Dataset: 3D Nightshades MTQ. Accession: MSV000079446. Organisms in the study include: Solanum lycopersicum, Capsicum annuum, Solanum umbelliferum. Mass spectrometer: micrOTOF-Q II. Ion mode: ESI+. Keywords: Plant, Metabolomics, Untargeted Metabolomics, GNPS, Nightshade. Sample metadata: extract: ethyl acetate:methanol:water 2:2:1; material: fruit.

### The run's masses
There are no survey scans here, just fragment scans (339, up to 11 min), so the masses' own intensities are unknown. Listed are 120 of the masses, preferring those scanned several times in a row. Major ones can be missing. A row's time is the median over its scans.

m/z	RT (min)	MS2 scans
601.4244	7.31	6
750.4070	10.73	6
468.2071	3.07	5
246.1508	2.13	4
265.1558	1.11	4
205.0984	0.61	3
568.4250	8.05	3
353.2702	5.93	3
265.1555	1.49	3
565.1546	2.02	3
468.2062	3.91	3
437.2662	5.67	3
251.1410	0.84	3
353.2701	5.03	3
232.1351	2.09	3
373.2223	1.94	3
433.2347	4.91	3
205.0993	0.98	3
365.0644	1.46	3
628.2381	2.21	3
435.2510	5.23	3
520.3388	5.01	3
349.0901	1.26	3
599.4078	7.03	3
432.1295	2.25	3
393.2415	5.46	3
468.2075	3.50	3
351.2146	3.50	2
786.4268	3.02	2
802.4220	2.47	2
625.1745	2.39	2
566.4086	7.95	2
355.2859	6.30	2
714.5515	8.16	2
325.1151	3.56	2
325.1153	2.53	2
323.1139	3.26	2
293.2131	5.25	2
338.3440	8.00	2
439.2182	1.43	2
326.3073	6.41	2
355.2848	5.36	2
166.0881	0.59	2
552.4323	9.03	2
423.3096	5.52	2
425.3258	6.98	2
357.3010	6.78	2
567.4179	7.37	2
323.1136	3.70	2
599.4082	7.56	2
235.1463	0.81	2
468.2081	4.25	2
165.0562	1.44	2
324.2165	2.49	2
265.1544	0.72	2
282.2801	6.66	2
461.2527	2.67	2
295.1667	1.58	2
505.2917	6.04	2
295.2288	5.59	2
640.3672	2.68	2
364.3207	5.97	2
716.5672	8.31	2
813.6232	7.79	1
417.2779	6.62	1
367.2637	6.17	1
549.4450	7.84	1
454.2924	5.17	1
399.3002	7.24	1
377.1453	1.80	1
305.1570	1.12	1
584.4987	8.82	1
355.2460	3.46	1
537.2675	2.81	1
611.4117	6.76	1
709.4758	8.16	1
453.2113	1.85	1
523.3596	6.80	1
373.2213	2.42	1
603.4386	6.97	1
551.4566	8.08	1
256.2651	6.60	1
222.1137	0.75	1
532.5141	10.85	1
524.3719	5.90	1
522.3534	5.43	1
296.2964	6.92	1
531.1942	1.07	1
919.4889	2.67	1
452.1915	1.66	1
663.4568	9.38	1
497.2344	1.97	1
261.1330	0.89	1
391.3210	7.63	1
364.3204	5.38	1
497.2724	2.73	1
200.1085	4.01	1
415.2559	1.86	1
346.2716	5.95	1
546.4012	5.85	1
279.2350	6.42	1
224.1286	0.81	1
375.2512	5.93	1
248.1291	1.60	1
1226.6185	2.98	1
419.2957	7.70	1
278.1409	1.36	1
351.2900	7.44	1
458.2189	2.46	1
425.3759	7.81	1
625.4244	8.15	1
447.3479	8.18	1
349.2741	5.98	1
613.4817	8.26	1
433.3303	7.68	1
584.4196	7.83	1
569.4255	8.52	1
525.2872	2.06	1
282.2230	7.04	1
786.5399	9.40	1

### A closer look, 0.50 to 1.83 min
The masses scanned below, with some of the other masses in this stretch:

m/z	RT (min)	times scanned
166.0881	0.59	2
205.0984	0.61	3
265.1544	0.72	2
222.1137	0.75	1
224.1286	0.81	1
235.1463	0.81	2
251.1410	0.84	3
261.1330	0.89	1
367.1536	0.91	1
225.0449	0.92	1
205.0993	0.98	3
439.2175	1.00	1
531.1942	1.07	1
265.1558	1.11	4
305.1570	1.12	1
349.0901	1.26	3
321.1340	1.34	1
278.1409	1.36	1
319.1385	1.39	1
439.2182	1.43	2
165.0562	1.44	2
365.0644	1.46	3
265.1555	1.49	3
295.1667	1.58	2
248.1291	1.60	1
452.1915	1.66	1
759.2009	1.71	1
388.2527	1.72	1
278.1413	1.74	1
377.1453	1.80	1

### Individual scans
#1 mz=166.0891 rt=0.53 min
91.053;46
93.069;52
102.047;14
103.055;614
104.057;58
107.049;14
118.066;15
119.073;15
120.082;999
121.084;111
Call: C9H11NO2, seen as [M+H]+; assigned to Phenylalanine, NC(Cc1ccccc1)C(=O)O. Estimated probability 0.94. Likely class: Carboxylic acids and derivatives.
Annotated peaks: 120.082 C8H10N+ phenylalanine immonium | 103.055 C8H7+ (CH5NO2 lost) | 93.069 C7H9+ (piece *Cc1ccccc1) | 91.053 C7H7+ benzyl/tropylium
Possible structures for C9H11NO2 [M+H]+ (probability): Phenylalanine, NC(Cc1ccccc1)C(=O)O, p=0.94 | other, p=0.06

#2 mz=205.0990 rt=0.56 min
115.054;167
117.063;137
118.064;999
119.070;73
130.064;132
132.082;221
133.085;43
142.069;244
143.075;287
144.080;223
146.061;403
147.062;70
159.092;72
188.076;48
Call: Likely Tryptophan, NC(Cc1c[nH]c2ccccc12)C(=O)O (C11H12N2O2, [M+H]+). Estimated probability 0.71. Likely class: Indoles and derivatives.
Annotated peaks: 159.092 C10H11N2+ tryptophan immonium | 146.061 C9H8NO+ (C2H5NO lost) | 144.080 C10H10N+ (CH3NO2 lost) | 132.082 C9H10N+ (piece *Cc1c[nH]c2ccccc12) | 130.064 C9H8N+ indolylmethyl (quinolinium) | 118.064 C8H8N+ (piece *c1c[nH]c2ccccc12) | 115.054 C9H7+ (C2H6N2O2 lost)
Possible structures for C11H12N2O2 [M+H]+ (probability): Tryptophan, NC(Cc1c[nH]c2ccccc12)C(=O)O, p=0.71 | other, p=0.29

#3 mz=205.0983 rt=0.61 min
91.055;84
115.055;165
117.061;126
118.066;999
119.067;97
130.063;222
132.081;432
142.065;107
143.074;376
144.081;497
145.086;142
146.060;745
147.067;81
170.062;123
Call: Likely Tryptophan, NC(Cc1c[nH]c2ccccc12)C(=O)O (C11H12N2O2, [M+H]+). Estimated probability 0.72. Likely class: Indoles and derivatives.
Annotated peaks: 170.062 C11H8NO+ (H2O + NH3 lost) | 146.060 C9H8NO+ (C2H5NO lost) | 144.081 C10H10N+ (CH3NO2 lost) | 142.065 C10H8N+ (CH5NO2 lost) | 132.081 C9H10N+ (piece *Cc1c[nH]c2ccccc12) | 118.066 C8H8N+ (piece *c1c[nH]c2ccccc12) | 115.055 C9H7+ (C2H6N2O2 lost) | 91.055 C7H7+
Possible structures for C11H12N2O2 [M+H]+ (probability): Tryptophan, NC(Cc1c[nH]c2ccccc12)C(=O)O, p=0.72 | other, p=0.28

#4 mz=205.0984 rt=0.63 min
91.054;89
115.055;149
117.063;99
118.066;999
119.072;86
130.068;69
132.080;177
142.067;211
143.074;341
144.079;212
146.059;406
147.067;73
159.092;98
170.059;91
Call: Likely Tryptophan, NC(Cc1c[nH]c2ccccc12)C(=O)O (C11H12N2O2, [M+H]+). Estimated probability 0.72. Likely class: Indoles and derivatives.
Annotated peaks: 170.059 C11H8NO+ (H2O + NH3 lost) | 159.092 C10H11N2+ tryptophan immonium | 146.059 C9H8NO+ (C2H5NO lost) | 142.067 C10H8N+ (CH5NO2 lost) | 132.080 C9H10N+ (piece *Cc1c[nH]c2ccccc12) | 118.066 C8H8N+ (piece *c1c[nH]c2ccccc12) | 115.055 C9H7+ (C2H6N2O2 lost) | 91.054 C7H7+
Possible structures for C11H12N2O2 [M+H]+ (probability): Tryptophan, NC(Cc1c[nH]c2ccccc12)C(=O)O, p=0.72 | other, p=0.28

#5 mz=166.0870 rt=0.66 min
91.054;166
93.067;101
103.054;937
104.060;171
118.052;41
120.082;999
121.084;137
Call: C9H11NO2, seen as [M+H]+; assigned to Phenylalanine, NC(Cc1ccccc1)C(=O)O. Estimated probability 0.92. Likely class: Carboxylic acids and derivatives.
Annotated peaks: 120.082 C8H10N+ phenylalanine immonium | 103.054 C8H7+ (CH5NO2 lost) | 91.054 C7H7+ benzyl/tropylium
Possible structures for C9H11NO2 [M+H]+ (probability): Phenylalanine, NC(Cc1ccccc1)C(=O)O, p=0.92 | other, p=0.08

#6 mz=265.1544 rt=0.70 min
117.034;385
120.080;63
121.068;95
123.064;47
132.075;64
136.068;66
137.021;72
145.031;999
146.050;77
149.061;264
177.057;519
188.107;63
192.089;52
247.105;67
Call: C14H20N2O3, seen as [M+H]+; assigned to Feruloylputrescine, COc1cc(C=CC(=O)NCCCCN)ccc1O. Estimated probability 0.92. Likely class: Cinnamic acids and derivatives.
Annotated peaks: 188.107 C12H14NO+ (C2H7NO2 lost) | 177.057 C10H9O3+ feruloyl acylium | 149.061 C9H9O2+ (piece *C=Cc1ccc(O)c(OC)c1) | 145.031 C9H5O2+ | 120.080 C8H10N+ | 117.034 C8H5O+
Possible structures for C14H20N2O3 [M+H]+ (probability): Feruloylputrescine, COc1cc(C=CC(=O)NCCCCN)ccc1O, p=0.92 | other, p=0.08

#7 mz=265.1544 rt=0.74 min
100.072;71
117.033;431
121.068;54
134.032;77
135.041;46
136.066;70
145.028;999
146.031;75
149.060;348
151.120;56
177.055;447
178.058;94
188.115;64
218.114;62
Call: C14H20N2O3, seen as [M+H]+; assigned to Feruloylputrescine, COc1cc(C=CC(=O)NCCCCN)ccc1O. Estimated probability 0.94. Likely class: Cinnamic acids and derivatives.
Annotated peaks: 177.055 C10H9O3+ feruloyl acylium | 149.060 C9H9O2+ (piece *C=Cc1ccc(O)c(OC)c1) | 145.028 C9H5O2+ | 117.033 C8H5O+
Possible structures for C14H20N2O3 [M+H]+ (probability): Feruloylputrescine, COc1cc(C=CC(=O)NCCCCN)ccc1O, p=0.94 | other, p=0.06

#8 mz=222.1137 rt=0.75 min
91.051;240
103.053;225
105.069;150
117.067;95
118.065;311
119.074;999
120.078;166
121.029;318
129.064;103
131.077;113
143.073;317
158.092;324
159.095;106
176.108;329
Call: Tentatively 2-(2-oxopropylamino)-3-phenylpropanoic acid, CC(=O)CNC(Cc1ccccc1)C(=O)O (C12H15NO3, [M+H]+). Estimated probability 0.60. Likely class: Carboxylic acids and derivatives.
Annotated peaks: 176.108 C11H14NO+ (CH2O2 lost) | 121.029 C7H5O2+ | 118.065 C8H8N+ | 105.069 C8H9+ | 103.053 C8H7+
Possible structures for C12H15NO3 [M+H]+ (probability): 2-(2-oxopropylamino)-3-phenylpropanoic acid, CC(=O)CNC(Cc1ccccc1)C(=O)O, p=0.60 | other, p=0.40

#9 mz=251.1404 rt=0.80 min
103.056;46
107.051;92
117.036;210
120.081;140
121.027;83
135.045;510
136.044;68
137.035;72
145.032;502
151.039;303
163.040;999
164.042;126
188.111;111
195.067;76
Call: Tentatively Caffeoyl putrescin, NCCCCNC(=O)C=Cc1ccc(O)c(O)c1 (C13H18N2O3, [M+H]+). Estimated probability 0.53.
Annotated peaks: 163.040 C9H7O3+ (C4H12N2 lost) | 151.039 C8H7O3+ | 137.035 C6H5N2O2+ | 135.045 C8H7O2+ | 121.027 C7H5O2+ | 120.081 C8H10N+ | 107.051 C7H7O+ | 103.056 C8H7+
Possible structures for C13H18N2O3 [M+H]+ (probability): Caffeoyl putrescin, NCCCCNC(=O)C=Cc1ccc(O)c(O)c1, p=0.53 | other, p=0.47

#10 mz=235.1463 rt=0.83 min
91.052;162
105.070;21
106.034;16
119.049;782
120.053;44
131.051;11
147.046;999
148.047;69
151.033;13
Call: C13H19N2O2+; most likely C13H18N2O2 as [M+H]+. No structure assigned. This scan alone may not settle the call. Estimated probability 0.82.
Annotated peaks: 147.046 C9H7O2+ (C4H12N2 lost) | 119.049 C8H7O+ | 91.052 C2H7N2O2+

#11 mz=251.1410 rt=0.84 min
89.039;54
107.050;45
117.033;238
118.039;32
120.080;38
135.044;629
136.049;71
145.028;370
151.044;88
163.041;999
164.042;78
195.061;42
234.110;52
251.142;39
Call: Likely Caffeoyl putrescin, NCCCCNC(=O)C=Cc1ccc(O)c(O)c1 (C13H18N2O3, [M+H]+). Estimated probability 0.88. Likely class: Cinnamic acids and derivatives.
Annotated peaks: 251.142 C13H19N2O3+ (precursor) | 163.041 C9H7O3+ caffeoyl acylium | 135.044 C8H7O2+ (piece *C=Cc1ccc(O)c(O)c1) | 117.033 C8H5O+ | 107.050 C7H7O+ | 89.039 C7H5+
Possible structures for C13H18N2O3 [M+H]+ (probability): Caffeoyl putrescin, NCCCCNC(=O)C=Cc1ccc(O)c(O)c1, p=0.88 | other, p=0.12

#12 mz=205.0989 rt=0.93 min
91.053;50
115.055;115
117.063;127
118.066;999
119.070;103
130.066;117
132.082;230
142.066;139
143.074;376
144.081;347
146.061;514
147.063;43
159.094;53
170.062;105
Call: Likely Tryptophan, NC(Cc1c[nH]c2ccccc12)C(=O)O (C11H12N2O2, [M+H]+). Estimated probability 0.72. Likely class: Indoles and derivatives.
Annotated peaks: 170.062 C11H8NO+ (H2O + NH3 lost) | 159.094 C10H11N2+ tryptophan immonium | 146.061 C9H8NO+ (C2H5NO lost) | 144.081 C10H10N+ (CH3NO2 lost) | 142.066 C10H8N+ (CH5NO2 lost) | 132.082 C9H10N+ (piece *Cc1c[nH]c2ccccc12) | 130.066 C9H8N+ indolylmethyl (quinolinium) | 118.066 C8H8N+ (piece *c1c[nH]c2ccccc12) | 115.055 C9H7+ (C2H6N2O2 lost)
Possible structures for C11H12N2O2 [M+H]+ (probability): Tryptophan, NC(Cc1c[nH]c2ccccc12)C(=O)O, p=0.72 | other, p=0.28

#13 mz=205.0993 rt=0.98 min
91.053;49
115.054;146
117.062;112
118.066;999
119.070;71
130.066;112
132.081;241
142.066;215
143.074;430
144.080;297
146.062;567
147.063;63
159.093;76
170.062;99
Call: Likely Tryptophan, NC(Cc1c[nH]c2ccccc12)C(=O)O (C11H12N2O2, [M+H]+). Estimated probability 0.72. Likely class: Indoles and derivatives.
Annotated peaks: 170.062 C11H8NO+ (H2O + NH3 lost) | 159.093 C10H11N2+ tryptophan immonium | 146.062 C9H8NO+ (C2H5NO lost) | 144.080 C10H10N+ (CH3NO2 lost) | 142.066 C10H8N+ (CH5NO2 lost) | 132.081 C9H10N+ (piece *Cc1c[nH]c2ccccc12) | 130.066 C9H8N+ indolylmethyl (quinolinium) | 118.066 C8H8N+ (piece *c1c[nH]c2ccccc12) | 115.054 C9H7+ (C2H6N2O2 lost)
Possible structures for C11H12N2O2 [M+H]+ (probability): Tryptophan, NC(Cc1c[nH]c2ccccc12)C(=O)O, p=0.72 | other, p=0.28

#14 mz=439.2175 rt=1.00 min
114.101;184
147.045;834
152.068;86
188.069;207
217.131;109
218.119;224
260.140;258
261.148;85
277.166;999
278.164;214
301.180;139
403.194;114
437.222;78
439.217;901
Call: C20H31N4O7+; most likely C20H30N4O7 as [M+H]+. No structure assigned. Estimated probability 0.94.
Annotated peaks: 439.217 C20H31N4O7+ (precursor) | 260.140 C14H18N3O2+ | 218.119 C13H16NO2+ | 217.131 C8H17N4O3+ | 152.068 C3H10N3O4+ | 147.045 C9H7O2+ | 114.101 C5H12N3+
Possible structures for C20H30N4O7 [M+H]+ (probability): N=C(N)NCCCCNC(=O)C=Cc1ccc(OC2OC(CO)C(O)C(O)C2O)cc1 (in silico), p=0.18 | N=C(N)NCCCCNC(=O)C=Cc1ccccc1OC1OC(CO)C(O)C(O)C1O (in silico), p=0.03 | other, p=0.79

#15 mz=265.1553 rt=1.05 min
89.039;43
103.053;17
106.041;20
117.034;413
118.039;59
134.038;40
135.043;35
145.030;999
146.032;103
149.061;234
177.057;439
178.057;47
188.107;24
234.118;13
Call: C14H20N2O3, seen as [M+H]+; assigned to Feruloylputrescine, COc1cc(C=CC(=O)NCCCCN)ccc1O. Estimated probability 0.96. Likely class: Cinnamic acids and derivatives.
Annotated peaks: 177.057 C10H9O3+ feruloyl acylium | 149.061 C9H9O2+ (piece *C=Cc1ccc(O)c(OC)c1) | 145.030 C9H5O2+ | 117.034 C8H5O+ | 89.039 C7H5+
Possible structures for C14H20N2O3 [M+H]+ (probability): Feruloylputrescine, COc1cc(C=CC(=O)NCCCCN)ccc1O, p=0.96 | other, p=0.04

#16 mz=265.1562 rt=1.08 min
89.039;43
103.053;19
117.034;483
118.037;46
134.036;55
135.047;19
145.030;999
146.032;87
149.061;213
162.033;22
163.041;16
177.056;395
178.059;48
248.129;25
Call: C14H20N2O3, seen as [M+H]+; assigned to Feruloylputrescine, COc1cc(C=CC(=O)NCCCCN)ccc1O. Estimated probability 0.96. Likely class: Cinnamic acids and derivatives.
Annotated peaks: 177.056 C10H9O3+ feruloyl acylium | 149.061 C9H9O2+ (piece *C=Cc1ccc(O)c(OC)c1) | 145.030 C9H5O2+ | 117.034 C8H5O+ | 89.039 C7H5+
Possible structures for C14H20N2O3 [M+H]+ (probability): Feruloylputrescine, COc1cc(C=CC(=O)NCCCCN)ccc1O, p=0.96 | other, p=0.04

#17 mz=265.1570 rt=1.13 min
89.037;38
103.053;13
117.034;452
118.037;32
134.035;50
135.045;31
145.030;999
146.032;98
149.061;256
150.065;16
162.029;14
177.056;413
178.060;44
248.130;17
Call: C14H20N2O3, seen as [M+H]+; assigned to Feruloylputrescine, COc1cc(C=CC(=O)NCCCCN)ccc1O. Estimated probability 0.96. Likely class: Cinnamic acids and derivatives.
Annotated peaks: 177.056 C10H9O3+ feruloyl acylium | 149.061 C9H9O2+ (piece *C=Cc1ccc(O)c(OC)c1) | 145.030 C9H5O2+ | 117.034 C8H5O+
Possible structures for C14H20N2O3 [M+H]+ (probability): Feruloylputrescine, COc1cc(C=CC(=O)NCCCCN)ccc1O, p=0.96 | other, p=0.04

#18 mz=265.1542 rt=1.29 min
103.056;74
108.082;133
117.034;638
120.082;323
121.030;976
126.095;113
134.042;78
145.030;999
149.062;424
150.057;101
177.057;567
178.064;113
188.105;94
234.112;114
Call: Tentatively Feruloylputrescine, COc1cc(C=CC(=O)NCCCCN)ccc1O (C14H20N2O3, [M+H]+). Estimated probability 0.53.
Annotated peaks: 234.112 C13H16NO3+ (CH5N lost) | 177.057 C10H9O3+ (C4H12N2 lost) | 150.057 C8H8NO2+ | 149.062 C9H9O2+ | 145.030 C9H5O2+ | 121.030 C7H5O2+ | 120.082 C8H10N+ | 117.034 C8H5O+ | 108.082 C7H10N+ | 103.056 C8H7+
Possible structures for C14H20N2O3 [M+H]+ (probability): Feruloylputrescine, COc1cc(C=CC(=O)NCCCCN)ccc1O, p=0.53 | COc1ccc(C=CC(=O)NCCCCN)cc1O, p=0.12 | other, p=0.35

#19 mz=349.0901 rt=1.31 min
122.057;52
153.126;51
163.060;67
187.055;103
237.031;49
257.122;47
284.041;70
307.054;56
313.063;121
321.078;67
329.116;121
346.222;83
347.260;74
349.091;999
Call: Best ion formula, uncertain: C15H18NaO8+. Another ion of the same compound would help confirm this.

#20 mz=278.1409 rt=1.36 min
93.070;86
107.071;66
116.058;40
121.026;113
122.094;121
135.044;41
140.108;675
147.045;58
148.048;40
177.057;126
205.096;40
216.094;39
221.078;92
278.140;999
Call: C15H20NO4+; most likely C15H19NO4 as [M+H]+. No structure assigned. This scan alone may not settle the call. Estimated probability 0.77.
Annotated peaks: 278.140 C15H20NO4+ (precursor) | 147.045 C9H7O2+ | 140.108 C8H14NO+ | 135.044 C8H7O2+ | 107.071 C4H11O3+ | 93.070 C7H9+
Possible structures for C15H19NO4 [M+H]+ (probability): Convolidine, COc1cc(C(=O)OC2CC3CCC(C2)N3)ccc1O, p=0.22 | other, p=0.78

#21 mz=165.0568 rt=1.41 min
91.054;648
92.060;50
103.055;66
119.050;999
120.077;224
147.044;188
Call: Composition C9H9O3+; not identified further. Estimated probability 1.00. Likely class: Cinnamic acids and derivatives.
Annotated peaks: 147.044 C9H7O2+ (H2O lost) | 119.050 C8H7O+ (CH2O2 lost) | 103.055 C8H7+ (CH2O3 lost) | 91.054 C7H7+ (C2H2O3 lost)

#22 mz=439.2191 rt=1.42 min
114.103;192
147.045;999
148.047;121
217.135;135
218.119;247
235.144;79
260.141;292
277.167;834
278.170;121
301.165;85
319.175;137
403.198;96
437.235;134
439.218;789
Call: C20H31N4O7+; most likely C20H30N4O7 as [M+H]+. No structure assigned. Estimated probability 0.98. Likely class: Cinnamic acids and derivatives.
Annotated peaks: 439.218 C20H31N4O7+ (precursor) | 403.198 C20H27N4O5+ (2 H2O lost) | 277.167 C14H21N4O2+ | 260.141 C14H18N3O2+ | 235.144 C13H19N2O2+ | 218.119 C13H16NO2+ | 217.135 C13H17N2O+ | 147.045 C9H7O2+ | 114.103 C5H12N3+
Possible structures for C20H30N4O7 [M+H]+ (probability): N=C(NCCCCNC(=O)C=Cc1ccc(O)cc1)NC1OC(CO)C(O)C(O)C1O (in silico), p=0.15 | other, p=0.85

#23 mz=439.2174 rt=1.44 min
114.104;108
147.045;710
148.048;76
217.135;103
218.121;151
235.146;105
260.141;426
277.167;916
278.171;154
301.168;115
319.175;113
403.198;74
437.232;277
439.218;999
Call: C20H31N4O7+; most likely C20H30N4O7 as [M+H]+. No structure assigned. Estimated probability 0.97. Likely class: Cinnamic acids and derivatives.
Annotated peaks: 439.218 C20H31N4O7+ (precursor) | 403.198 C20H27N4O5+ (2 H2O lost) | 277.167 C14H21N4O2+ | 260.141 C14H18N3O2+ | 235.146 C13H19N2O2+ | 218.121 C13H16NO2+ | 217.135 C13H17N2O+ | 147.045 C9H7O2+ | 114.104 C5H12N3+
Possible structures for C20H30N4O7 [M+H]+ (probability): N=C(NCCCCNC(=O)C=Cc1ccc(O)cc1)NC1OC(CO)C(O)C(O)C1O (in silico), p=0.15 | other, p=0.85

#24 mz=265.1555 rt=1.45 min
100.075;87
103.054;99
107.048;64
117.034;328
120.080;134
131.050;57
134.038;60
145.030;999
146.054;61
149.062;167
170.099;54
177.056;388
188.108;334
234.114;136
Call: Likely Feruloylputrescine, COc1cc(C=CC(=O)NCCCCN)ccc1O (C14H20N2O3, [M+H]+). Estimated probability 0.90. Likely class: Cinnamic acids and derivatives.
Annotated peaks: 234.114 C13H16NO3+ (CH5N lost) | 188.108 C12H14NO+ (C2H7NO2 lost) | 177.056 C10H9O3+ feruloyl acylium | 170.099 C12H12N+ | 149.062 C9H9O2+ (piece *C=Cc1ccc(O)c(OC)c1) | 145.030 C9H5O2+ | 131.050 C9H7O+ | 120.080 C8H10N+ | 117.034 C8H5O+ | 107.048 C7H7O+ | 103.054 C8H7+ | 100.075 C5H10NO+
Possible structures for C14H20N2O3 [M+H]+ (probability): Feruloylputrescine, COc1cc(C=CC(=O)NCCCCN)ccc1O, p=0.90 | other, p=0.10

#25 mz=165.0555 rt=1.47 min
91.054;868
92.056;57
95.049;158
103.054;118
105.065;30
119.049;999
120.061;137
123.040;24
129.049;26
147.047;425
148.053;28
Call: Composition C9H9O3+; not identified further. Estimated probability 1.00. Likely class: Cinnamic acids and derivatives.
Annotated peaks: 119.049 C8H7O+ (CH2O2 lost) | 103.054 C8H7+ (CH2O3 lost) | 95.049 C6H7O+ (C3H2O2 lost) | 91.054 C7H7+ (C2H2O3 lost)

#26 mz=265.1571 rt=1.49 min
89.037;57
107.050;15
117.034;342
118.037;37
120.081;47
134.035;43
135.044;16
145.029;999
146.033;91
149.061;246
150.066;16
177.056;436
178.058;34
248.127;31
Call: C14H20N2O3, seen as [M+H]+; assigned to Feruloylputrescine, COc1cc(C=CC(=O)NCCCCN)ccc1O. Estimated probability 0.96. Likely class: Cinnamic acids and derivatives.
Annotated peaks: 177.056 C10H9O3+ feruloyl acylium | 149.061 C9H9O2+ (piece *C=Cc1ccc(O)c(OC)c1) | 145.029 C9H5O2+ | 120.081 C8H10N+ | 117.034 C8H5O+ | 89.037 C2H5N2O2+
Possible structures for C14H20N2O3 [M+H]+ (probability): Feruloylputrescine, COc1cc(C=CC(=O)NCCCCN)ccc1O, p=0.96 | other, p=0.04

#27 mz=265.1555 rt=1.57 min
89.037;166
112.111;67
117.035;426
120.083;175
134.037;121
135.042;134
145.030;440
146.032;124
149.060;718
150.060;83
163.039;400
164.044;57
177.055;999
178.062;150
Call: C14H20N2O3, seen as [M+H]+; assigned to Feruloylputrescine, COc1cc(C=CC(=O)NCCCCN)ccc1O. Estimated probability 0.92. Likely class: Cinnamic acids and derivatives.
Annotated peaks: 177.055 C10H9O3+ feruloyl acylium | 163.039 C9H7O3+ caffeoyl acylium | 149.060 C9H9O2+ (piece *C=Cc1ccc(O)c(OC)c1) | 145.030 C9H5O2+ | 120.083 C8H10N+ | 117.035 C8H5O+ | 89.037 C7H5+
Possible structures for C14H20N2O3 [M+H]+ (probability): Feruloylputrescine, COc1cc(C=CC(=O)NCCCCN)ccc1O, p=0.92 | other, p=0.08

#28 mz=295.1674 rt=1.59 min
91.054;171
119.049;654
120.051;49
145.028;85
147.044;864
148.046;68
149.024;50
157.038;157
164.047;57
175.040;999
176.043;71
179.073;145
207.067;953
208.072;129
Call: Composition C15H23N2O4+; not identified further. Estimated probability 0.99.
Annotated peaks: 207.067 C11H11O4+ (C4H12N2 lost) | 179.073 C10H11O3+ | 149.024 C8H5O3+ | 147.044 C9H7O2+ | 145.028 C9H5O2+ | 119.049 C8H7O+ | 91.054 C7H7+

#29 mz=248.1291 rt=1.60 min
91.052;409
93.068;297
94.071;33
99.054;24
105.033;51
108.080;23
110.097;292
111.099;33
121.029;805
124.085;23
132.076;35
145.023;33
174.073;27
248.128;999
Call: C14H18NO3+; most likely C14H17NO3 as [M+H]+. No structure assigned. Estimated probability 0.87. Likely class: Benzene and substituted derivatives. This scan alone may not settle the call.
Annotated peaks: 248.128 C14H18NO3+ (precursor) | 121.029 C7H5O2+ | 110.097 C7H12N+ | 105.033 C7H5O+ | 93.068 C7H9+
Possible structures for C14H17NO3 [M+H]+ (probability): [(1S,5R)-8-azabicyclo[3.2.1]octan-3-yl] 4-hydroxybenzoate, O=C(OC1CC2CCC(C1)N2)c1ccc(O)cc1 (in silico), p=0.08 | O=C(OC1CC2CCC(C1)N2)c1cccc(O)c1 (in silico), p=0.05 | other, p=0.87

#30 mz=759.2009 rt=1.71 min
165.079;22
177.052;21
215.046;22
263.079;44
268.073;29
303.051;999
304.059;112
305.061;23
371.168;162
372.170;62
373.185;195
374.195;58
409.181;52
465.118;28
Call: Best ion formula, uncertain: C32H39O21+. Estimated probability 0.80. Likely class: Flavonoids.
Annotated peaks: 409.181 C28H25O3+ | 303.051 C15H11O7+ | 263.079 C10H15O8+

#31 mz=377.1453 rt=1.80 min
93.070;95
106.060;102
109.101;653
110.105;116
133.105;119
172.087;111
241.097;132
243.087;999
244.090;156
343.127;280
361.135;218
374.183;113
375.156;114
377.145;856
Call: Tentatively Riboflavin, Cc1cc2nc3c(=O)[nH]c(=O)nc-3n(CC(O)C(O)C(O)CO)c2cc1C (C17H20N4O6, [M+H]+). Estimated probability 0.58. Likely class: Pteridines and derivatives.
Annotated peaks: 377.145 C17H21N4O6+ (precursor) | 241.097 C14H13N2O2+ | 172.087 C10H10N3+ | 109.101 C8H13+ | 93.070 C7H9+
Possible structures for C17H20N4O6 [M+H]+ (probability): Riboflavin, Cc1cc2nc3c(=O)[nH]c(=O)nc-3n(CC(O)C(O)C(O)CO)c2cc1C, p=0.58 | Cc1ccc2c(nc3c(=O)[nH]c(=O)nc-3n2CC(O)C(O)C(O)CO)c1C, p=0.12 | other, p=0.30

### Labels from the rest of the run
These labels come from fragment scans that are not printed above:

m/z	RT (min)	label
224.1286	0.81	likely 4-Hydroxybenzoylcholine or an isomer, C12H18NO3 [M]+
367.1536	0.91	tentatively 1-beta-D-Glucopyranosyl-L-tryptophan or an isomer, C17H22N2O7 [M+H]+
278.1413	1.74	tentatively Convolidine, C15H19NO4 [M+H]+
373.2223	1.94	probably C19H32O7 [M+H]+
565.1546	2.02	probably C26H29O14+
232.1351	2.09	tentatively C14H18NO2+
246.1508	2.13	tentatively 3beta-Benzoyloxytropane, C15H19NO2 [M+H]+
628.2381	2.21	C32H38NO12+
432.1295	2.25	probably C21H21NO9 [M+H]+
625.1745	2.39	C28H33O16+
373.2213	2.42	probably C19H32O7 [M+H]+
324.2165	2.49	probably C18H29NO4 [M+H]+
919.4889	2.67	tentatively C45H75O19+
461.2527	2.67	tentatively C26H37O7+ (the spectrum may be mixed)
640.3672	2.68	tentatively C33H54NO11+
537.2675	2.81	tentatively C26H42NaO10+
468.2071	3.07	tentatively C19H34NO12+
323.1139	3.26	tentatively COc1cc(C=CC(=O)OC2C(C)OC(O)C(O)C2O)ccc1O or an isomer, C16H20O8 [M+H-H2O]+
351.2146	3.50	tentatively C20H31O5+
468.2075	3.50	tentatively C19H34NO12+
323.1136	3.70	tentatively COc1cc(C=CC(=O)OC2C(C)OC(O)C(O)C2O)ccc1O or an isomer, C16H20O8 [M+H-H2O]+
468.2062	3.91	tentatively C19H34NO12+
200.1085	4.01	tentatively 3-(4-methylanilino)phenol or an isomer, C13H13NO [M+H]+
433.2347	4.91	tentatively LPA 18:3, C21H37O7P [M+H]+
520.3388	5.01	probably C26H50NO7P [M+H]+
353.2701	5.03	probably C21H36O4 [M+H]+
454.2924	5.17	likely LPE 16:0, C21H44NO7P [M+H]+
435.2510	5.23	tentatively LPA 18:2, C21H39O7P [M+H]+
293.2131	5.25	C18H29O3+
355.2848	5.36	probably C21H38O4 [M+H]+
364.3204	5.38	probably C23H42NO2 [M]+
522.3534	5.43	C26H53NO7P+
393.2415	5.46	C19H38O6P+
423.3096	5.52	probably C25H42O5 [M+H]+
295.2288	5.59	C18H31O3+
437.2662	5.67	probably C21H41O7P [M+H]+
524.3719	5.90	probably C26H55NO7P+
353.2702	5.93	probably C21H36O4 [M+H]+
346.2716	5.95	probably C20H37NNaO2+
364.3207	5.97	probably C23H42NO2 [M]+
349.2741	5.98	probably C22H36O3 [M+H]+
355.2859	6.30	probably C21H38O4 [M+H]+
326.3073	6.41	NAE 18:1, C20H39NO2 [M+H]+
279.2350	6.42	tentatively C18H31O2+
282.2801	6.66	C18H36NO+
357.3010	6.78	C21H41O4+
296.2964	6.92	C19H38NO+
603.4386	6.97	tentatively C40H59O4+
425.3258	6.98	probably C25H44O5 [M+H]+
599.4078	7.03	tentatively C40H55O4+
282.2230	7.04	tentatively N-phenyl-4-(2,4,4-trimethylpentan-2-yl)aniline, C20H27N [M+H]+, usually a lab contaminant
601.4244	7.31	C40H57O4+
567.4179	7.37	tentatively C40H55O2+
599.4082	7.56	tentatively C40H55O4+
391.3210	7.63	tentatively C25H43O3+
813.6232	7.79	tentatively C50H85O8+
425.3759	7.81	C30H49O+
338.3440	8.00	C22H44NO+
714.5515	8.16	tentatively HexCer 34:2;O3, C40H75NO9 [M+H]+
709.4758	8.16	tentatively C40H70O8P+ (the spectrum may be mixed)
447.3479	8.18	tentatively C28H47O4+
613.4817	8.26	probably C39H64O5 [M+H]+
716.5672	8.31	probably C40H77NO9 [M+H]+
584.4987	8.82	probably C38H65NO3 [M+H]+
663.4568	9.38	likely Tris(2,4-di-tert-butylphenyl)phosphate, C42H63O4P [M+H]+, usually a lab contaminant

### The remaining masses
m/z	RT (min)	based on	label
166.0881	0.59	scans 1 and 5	Phenylalanine, C9H11NO2 [M+H]+
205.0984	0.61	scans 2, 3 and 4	likely Tryptophan, C11H12N2O2 [M+H]+
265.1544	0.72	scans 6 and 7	Feruloylputrescine, C14H20N2O3 [M+H]+
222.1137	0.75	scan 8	tentatively 2-(2-oxopropylamino)-3-phenylpropanoic acid, C12H15NO3 [M+H]+
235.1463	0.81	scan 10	probably C13H18N2O2 [M+H]+
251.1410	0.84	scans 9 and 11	likely Caffeoyl putrescin, C13H18N2O3 [M+H]+
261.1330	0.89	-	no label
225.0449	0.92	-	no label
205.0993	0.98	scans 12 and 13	likely Tryptophan, C11H12N2O2 [M+H]+
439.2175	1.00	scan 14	probably C20H30N4O7 [M+H]+
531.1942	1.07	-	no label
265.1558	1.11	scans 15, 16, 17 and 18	Feruloylputrescine, C14H20N2O3 [M+H]+
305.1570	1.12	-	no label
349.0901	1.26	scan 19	tentatively C15H18NaO8+
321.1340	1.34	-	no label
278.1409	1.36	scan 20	probably C15H19NO4 [M+H]+
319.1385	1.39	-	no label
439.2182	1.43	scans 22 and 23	probably C20H30N4O7 [M+H]+
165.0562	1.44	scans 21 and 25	C9H9O3+
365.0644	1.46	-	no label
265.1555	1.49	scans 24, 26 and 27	likely Feruloylputrescine, C14H20N2O3 [M+H]+
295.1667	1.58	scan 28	C15H23N2O4+
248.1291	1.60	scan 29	probably C14H17NO3 [M+H]+
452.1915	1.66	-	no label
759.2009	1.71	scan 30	tentatively C32H39O21+
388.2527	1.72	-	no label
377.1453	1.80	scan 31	tentatively Riboflavin, C17H20N4O6 [M+H]+
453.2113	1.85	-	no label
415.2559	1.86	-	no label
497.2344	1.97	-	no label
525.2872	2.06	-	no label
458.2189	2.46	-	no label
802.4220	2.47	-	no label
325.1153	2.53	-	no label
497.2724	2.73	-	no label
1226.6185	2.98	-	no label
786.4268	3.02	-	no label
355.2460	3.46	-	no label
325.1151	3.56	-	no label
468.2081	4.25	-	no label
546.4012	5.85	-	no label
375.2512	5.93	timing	probably [M+Na]+ of the molecule that gives 353.2702 (C21H36O4)
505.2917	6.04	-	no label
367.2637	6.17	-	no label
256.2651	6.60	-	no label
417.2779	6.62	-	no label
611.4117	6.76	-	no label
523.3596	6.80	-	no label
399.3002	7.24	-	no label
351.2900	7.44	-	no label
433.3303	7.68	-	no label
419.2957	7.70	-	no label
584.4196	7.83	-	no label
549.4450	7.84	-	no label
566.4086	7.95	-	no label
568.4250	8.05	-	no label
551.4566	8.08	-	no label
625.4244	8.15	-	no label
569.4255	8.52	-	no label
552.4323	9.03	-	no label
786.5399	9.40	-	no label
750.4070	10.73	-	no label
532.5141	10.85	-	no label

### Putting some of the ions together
- At 5.93 min, 2 masses probably come from one molecule, C21H36O4: 353.2702 [M+H]+ and 375.2512 [M+Na]+.